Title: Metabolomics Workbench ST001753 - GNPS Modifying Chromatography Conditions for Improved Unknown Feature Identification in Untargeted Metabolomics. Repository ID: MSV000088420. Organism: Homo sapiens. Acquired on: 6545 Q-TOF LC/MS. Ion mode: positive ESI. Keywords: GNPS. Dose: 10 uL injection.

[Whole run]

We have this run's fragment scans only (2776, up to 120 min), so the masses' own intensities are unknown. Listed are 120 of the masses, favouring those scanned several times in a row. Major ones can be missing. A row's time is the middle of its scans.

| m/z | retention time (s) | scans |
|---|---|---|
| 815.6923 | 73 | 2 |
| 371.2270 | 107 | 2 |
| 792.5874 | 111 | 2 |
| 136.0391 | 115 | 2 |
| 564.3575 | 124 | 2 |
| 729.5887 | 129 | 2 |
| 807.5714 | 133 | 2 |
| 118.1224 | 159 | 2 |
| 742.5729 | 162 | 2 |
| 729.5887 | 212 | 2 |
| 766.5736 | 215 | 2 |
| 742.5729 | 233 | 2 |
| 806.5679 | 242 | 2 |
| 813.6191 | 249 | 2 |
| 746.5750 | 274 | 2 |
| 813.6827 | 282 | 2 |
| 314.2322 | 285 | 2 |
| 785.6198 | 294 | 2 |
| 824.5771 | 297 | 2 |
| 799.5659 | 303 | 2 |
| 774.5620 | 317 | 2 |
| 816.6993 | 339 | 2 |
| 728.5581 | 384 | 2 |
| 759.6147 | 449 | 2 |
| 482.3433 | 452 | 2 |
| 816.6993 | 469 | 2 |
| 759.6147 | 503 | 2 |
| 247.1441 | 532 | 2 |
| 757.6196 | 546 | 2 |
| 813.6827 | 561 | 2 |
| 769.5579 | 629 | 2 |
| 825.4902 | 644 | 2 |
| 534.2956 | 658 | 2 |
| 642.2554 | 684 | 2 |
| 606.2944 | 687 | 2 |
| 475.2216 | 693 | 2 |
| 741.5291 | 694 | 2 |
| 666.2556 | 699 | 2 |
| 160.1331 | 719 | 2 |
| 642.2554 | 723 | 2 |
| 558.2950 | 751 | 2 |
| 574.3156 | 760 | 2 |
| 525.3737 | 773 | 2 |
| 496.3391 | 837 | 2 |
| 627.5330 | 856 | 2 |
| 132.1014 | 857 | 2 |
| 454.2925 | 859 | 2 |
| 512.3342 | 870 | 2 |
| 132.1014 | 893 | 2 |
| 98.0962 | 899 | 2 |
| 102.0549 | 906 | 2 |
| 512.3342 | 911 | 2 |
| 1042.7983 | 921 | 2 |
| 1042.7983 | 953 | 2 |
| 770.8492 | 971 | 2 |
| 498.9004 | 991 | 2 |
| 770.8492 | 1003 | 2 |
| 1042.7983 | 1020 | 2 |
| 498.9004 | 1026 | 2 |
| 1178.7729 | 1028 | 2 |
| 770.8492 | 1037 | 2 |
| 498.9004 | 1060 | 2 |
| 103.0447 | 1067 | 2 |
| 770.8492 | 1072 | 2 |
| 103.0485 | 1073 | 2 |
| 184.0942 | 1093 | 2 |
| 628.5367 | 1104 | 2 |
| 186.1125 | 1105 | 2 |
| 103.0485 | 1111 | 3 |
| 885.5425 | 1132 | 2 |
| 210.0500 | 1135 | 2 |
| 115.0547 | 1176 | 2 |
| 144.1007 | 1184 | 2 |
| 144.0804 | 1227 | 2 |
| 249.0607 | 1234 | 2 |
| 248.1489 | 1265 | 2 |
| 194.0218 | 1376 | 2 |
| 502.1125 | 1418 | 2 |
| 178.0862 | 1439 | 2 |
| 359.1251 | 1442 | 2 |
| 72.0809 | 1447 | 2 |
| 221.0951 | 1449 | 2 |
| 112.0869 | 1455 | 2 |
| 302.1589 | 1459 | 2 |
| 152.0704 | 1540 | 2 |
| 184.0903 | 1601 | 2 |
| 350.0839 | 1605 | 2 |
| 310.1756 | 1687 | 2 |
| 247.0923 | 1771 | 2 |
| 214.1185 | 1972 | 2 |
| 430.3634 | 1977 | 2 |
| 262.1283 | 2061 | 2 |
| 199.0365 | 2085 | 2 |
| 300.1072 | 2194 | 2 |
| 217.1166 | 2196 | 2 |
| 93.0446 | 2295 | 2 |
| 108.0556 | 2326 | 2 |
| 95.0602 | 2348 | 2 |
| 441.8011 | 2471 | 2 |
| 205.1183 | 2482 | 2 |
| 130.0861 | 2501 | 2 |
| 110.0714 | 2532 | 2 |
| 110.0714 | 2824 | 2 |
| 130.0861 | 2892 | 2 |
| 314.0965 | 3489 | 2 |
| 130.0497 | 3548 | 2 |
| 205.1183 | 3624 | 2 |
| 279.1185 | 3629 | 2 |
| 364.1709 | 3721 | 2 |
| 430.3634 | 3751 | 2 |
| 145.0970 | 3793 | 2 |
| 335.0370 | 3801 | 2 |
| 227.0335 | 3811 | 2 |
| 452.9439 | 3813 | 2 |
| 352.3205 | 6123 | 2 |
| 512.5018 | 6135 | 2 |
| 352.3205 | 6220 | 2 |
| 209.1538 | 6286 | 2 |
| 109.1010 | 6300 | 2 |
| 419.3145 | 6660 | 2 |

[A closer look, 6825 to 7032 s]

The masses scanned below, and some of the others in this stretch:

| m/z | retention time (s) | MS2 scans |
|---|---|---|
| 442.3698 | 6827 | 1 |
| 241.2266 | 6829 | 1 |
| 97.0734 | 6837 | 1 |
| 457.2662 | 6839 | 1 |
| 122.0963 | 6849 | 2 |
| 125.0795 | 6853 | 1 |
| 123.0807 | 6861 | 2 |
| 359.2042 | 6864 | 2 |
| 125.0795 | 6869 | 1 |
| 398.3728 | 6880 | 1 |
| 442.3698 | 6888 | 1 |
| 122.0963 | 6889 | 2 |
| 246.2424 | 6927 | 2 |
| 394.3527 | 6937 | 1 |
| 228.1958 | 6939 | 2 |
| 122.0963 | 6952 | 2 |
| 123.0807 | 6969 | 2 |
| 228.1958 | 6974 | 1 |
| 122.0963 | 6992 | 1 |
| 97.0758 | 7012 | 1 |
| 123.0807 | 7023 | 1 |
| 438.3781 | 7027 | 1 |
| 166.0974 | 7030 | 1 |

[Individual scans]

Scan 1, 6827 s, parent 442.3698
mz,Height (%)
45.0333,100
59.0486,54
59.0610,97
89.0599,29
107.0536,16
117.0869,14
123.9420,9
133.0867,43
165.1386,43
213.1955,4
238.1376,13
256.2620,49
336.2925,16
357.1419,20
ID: Fragments with one fitting formula: 165.1386 C10H17N2+, 89.0599 C4H9O2+, 59.0610 C2H7N2+, 59.0486 C3H7O+, 45.0333 C2H5O+. No confident formula. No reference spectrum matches.

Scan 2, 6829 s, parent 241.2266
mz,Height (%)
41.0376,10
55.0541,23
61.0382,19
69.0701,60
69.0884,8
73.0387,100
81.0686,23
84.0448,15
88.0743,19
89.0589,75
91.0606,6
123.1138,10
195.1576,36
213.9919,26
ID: Ion formula probably C14H29N2O+. (p = 0.70).
Assigned peaks:
  41.0376 = C3H5+
  55.0541 = C4H7+
  69.0701 = C5H9+
  73.0387 = C2H5N2O+
  84.0448 = C4H6NO+

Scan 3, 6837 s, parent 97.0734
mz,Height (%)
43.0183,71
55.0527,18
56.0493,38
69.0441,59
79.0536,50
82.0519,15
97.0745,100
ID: Fragments with one fitting formula: 69.0441 C3H5N2+. No confident formula. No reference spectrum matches.

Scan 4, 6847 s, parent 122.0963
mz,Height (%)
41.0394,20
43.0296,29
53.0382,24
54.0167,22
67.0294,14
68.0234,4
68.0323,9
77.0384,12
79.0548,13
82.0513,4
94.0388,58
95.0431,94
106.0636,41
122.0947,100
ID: The ion is C8H12N+. This scan alone may not settle the call.

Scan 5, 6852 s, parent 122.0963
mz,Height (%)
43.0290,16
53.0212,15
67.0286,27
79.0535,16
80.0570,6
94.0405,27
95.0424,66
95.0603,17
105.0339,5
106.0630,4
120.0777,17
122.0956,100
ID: The ion is C8H12N+.

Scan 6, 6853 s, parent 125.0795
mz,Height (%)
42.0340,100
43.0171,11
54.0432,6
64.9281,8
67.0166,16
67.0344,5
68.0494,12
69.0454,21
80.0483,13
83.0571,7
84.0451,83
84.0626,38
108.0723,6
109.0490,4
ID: Fragments with one fitting formula: 42.0340 C2H4N+. No confident formula. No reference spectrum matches.

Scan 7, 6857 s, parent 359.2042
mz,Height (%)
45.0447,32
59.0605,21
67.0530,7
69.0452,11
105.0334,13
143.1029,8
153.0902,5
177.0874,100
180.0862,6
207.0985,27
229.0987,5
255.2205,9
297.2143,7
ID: Fragments with one fitting formula: 69.0452 C3H5N2+, 59.0605 C2H7N2+. No confident formula. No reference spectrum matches.

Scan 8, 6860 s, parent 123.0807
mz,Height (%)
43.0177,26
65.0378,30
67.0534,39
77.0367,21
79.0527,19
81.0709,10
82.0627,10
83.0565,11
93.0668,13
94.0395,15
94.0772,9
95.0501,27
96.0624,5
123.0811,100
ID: Ion formula probably C8H11O+. The call may need more than this one scan.

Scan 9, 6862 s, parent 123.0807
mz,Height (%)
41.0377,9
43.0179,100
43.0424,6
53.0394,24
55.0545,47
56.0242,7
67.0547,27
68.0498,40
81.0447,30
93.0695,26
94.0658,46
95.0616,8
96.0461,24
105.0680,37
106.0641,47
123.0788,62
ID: Losses from the precursor: CH2O to 93.0695. Fragments with one fitting formula: 93.0695 C7H9+, 81.0447 C4H5N2+, 68.0498 C4H6N+, 67.0547 C5H7+, 55.0545 C4H7+, 43.0179 C2H3O+. No confident formula. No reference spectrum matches.

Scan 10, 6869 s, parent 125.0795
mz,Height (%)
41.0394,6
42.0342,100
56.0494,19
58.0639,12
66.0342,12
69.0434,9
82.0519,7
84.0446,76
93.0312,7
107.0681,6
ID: Fragments with one fitting formula: 56.0494 C3H6N+, 42.0342 C2H4N+. No confident formula. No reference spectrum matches.

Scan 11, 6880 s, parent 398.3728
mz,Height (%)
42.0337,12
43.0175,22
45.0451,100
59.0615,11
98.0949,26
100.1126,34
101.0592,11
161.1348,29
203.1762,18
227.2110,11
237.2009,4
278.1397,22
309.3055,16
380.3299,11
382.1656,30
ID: Fragments with one fitting formula: 101.0592 C5H9O2+, 100.1126 C6H14N+, 43.0175 C2H3O+, 42.0337 C2H4N+. No confident formula. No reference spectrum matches.

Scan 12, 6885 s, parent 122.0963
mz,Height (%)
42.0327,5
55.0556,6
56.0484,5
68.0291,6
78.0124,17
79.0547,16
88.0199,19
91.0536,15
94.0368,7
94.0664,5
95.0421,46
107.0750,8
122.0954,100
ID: Likely formula C8H11N ([M+H]+, ion C8H12N+).

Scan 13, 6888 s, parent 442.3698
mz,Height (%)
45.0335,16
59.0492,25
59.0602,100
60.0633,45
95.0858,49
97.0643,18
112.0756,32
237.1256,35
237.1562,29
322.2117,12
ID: Fragments with one fitting formula: 112.0756 C6H10NO+, 95.0858 C7H11+, 59.0602 C2H7N2+, 59.0492 C3H7O+, 45.0335 C2H5O+. No confident formula. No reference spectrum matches.

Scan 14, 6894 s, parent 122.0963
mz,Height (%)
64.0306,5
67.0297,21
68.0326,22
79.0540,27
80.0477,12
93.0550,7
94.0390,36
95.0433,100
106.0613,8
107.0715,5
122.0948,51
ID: The ion is C8H12N+. This scan alone may not settle the call.

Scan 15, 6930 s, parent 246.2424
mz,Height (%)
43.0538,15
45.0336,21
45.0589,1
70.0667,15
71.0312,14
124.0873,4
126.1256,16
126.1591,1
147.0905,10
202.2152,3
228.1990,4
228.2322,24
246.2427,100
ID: Ion formula probably C14H32NO2+.

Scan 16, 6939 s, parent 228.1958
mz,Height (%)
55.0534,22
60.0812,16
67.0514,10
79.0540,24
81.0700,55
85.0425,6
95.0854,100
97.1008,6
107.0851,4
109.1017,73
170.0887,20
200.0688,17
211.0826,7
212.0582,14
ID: The ion is C13H26NO2+. (p = 1.00).
Assigned peaks:
  55.0534 = C4H7+
  60.0812 = C3H10N+
  79.0540 = C6H7+
  81.0700 = C6H9+
  95.0854 = C7H11+
  97.1008 = C7H13+
  107.0851 = C8H11+
  109.1017 = C8H13+

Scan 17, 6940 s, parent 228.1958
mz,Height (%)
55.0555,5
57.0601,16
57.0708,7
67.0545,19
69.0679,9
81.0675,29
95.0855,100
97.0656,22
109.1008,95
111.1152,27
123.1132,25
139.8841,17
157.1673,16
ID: The ion is C13H26NO2+. This scan alone may not settle the call. (p = 0.96).
Assigned peaks:
  57.0708 = C4H9+
  67.0545 = C5H7+
  95.0855 = C7H11+
  97.0656 = C6H9O+
  109.1008 = C8H13+

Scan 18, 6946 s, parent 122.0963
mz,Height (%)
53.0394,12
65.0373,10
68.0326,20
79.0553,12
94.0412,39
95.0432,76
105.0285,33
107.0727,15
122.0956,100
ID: The ion is C8H12N+. This scan alone may not settle the call.

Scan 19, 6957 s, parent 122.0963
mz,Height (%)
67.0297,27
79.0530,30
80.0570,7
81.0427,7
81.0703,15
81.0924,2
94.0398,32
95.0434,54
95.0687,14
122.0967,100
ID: The ion is C8H12N+. This scan alone may not settle the call.

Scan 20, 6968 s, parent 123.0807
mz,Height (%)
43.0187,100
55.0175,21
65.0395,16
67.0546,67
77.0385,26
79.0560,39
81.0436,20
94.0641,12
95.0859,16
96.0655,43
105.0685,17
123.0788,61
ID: The ion is C8H11O+. This scan alone may not settle the call. (p = 0.92).
Assigned peaks:
  43.0187 = C2H3O+ loss of C6H8
  55.0175 = C3H3O+ loss of C5H8
  67.0546 = C5H7+ loss of C3H4O
  77.0385 = C6H5+ loss of C2H6O
  95.0859 = C7H11+ loss of CO
  123.0788 = precursor

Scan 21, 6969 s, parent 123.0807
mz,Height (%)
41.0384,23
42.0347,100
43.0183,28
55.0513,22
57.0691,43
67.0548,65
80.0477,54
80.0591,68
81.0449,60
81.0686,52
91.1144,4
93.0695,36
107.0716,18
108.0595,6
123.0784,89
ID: Losses from the precursor: CH2O to 93.0695. Fragments with one fitting formula: 93.0695 C7H9+, 81.0449 C4H5N2+, 67.0548 C5H7+, 43.0183 C2H3O+, 41.0384 C3H5+. No confident formula. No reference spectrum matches.

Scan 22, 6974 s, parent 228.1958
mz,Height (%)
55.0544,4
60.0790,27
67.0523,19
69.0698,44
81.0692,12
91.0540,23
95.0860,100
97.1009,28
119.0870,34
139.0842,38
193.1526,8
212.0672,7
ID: The ion is C13H26NO2+. (p = 0.96).
Assigned peaks:
  55.0544 = C4H7+
  69.0698 = C5H9+
  81.0692 = C6H9+
  91.0540 = C7H7+
  95.0860 = C7H11+
  97.1009 = C7H13+

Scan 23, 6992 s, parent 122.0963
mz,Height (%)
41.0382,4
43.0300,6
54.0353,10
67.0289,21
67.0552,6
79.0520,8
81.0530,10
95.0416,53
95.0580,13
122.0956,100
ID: Ion formula probably C8H12N+. The call may need more than this one scan.

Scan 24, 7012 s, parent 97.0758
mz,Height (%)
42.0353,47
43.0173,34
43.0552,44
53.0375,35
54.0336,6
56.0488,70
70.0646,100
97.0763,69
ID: Losses from the precursor: HCN to 70.0646. Fragments with one fitting formula: 70.0646 C4H8N+, 56.0488 C3H6N+, 54.0336 C3H4N+. No confident formula. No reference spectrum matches.

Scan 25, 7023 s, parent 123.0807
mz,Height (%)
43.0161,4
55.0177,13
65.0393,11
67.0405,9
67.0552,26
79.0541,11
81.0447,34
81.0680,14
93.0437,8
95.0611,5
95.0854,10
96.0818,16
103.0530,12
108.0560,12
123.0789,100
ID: Ion formula probably C8H11O+. The call may need more than this one scan.

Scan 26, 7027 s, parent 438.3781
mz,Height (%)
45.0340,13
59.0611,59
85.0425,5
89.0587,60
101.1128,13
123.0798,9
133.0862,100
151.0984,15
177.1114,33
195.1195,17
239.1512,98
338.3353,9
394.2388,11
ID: Likely formula C23H48O6 ([M+NH4]+, ion C23H52NO6+). (p = 0.85). Likely class: Organooxygen compounds.
Assigned peaks:
  45.0340 = C2H5O+
  123.0798 = C8H11O+
  151.0984 = C9H13NO+•
Chance of each structure for C23H48O6 [M+NH4]+:
  2-[2-[2-[2-(2-tridecoxyethoxy)ethoxy]ethoxy]ethoxy]ethanol, CCCCCCCCCCCCCOCCOCCOCCOCCOCCO, p=13%
  CCCCCCCCCCCC(C)OCCOCCOCCOCCOCCO (in silico), p=8%
  CCCCCCCC(CCCCC)OCCOCCOCCOCCOCCO, p=3%
  something else, p=76%

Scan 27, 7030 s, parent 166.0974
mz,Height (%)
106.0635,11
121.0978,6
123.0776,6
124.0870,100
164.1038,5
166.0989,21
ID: Losses from the precursor: C2H2O to 124.0870. Fragments with one fitting formula: 124.0870 C6H10N3+. Tentative formulas, best first: C8H12N3O+ 0.15. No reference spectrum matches.

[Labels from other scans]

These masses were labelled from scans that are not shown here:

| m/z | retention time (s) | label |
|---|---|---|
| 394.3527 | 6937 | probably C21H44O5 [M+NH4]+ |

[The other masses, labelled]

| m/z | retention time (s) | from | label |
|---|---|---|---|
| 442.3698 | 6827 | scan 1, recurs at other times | unknown (perhaps background, or a peak's tail) |
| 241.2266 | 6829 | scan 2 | tentatively C14H29N2O+ |
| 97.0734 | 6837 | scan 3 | unknown |
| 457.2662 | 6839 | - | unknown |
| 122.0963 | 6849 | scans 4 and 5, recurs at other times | probably C8H12N+ (perhaps background, or a peak's tail) |
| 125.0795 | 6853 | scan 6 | unknown |
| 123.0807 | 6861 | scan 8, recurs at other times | tentatively C8H11O+ (perhaps background, or a peak's tail) |
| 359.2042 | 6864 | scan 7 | unknown |
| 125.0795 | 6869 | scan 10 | unknown |
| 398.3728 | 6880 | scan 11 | unknown |
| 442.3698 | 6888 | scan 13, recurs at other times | unknown (perhaps background, or a peak's tail) |
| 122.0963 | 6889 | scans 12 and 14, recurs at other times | probably C8H11N [M+H]+ (perhaps background, or a peak's tail) |
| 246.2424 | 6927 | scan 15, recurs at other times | tentatively C14H32NO2+ (perhaps background, or a peak's tail) |
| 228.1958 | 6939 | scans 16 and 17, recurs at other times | C13H26NO2+ (perhaps background, or a peak's tail) |
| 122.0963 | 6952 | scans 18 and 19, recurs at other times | probably C8H12N+ (perhaps background, or a peak's tail) |
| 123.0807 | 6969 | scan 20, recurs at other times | probably C8H11O+ (perhaps background, or a peak's tail) |
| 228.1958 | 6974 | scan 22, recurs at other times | C13H26NO2+ (perhaps background, or a peak's tail) |
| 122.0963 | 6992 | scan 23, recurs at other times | tentatively C8H12N+ (perhaps background, or a peak's tail) |
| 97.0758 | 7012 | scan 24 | unknown |
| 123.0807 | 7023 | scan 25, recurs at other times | tentatively C8H11O+ (perhaps background, or a peak's tail) |
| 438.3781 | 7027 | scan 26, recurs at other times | probably C23H48O6 [M+NH4]+ (perhaps background, or a peak's tail) |
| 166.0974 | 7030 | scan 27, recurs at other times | unknown (perhaps background, or a peak's tail) |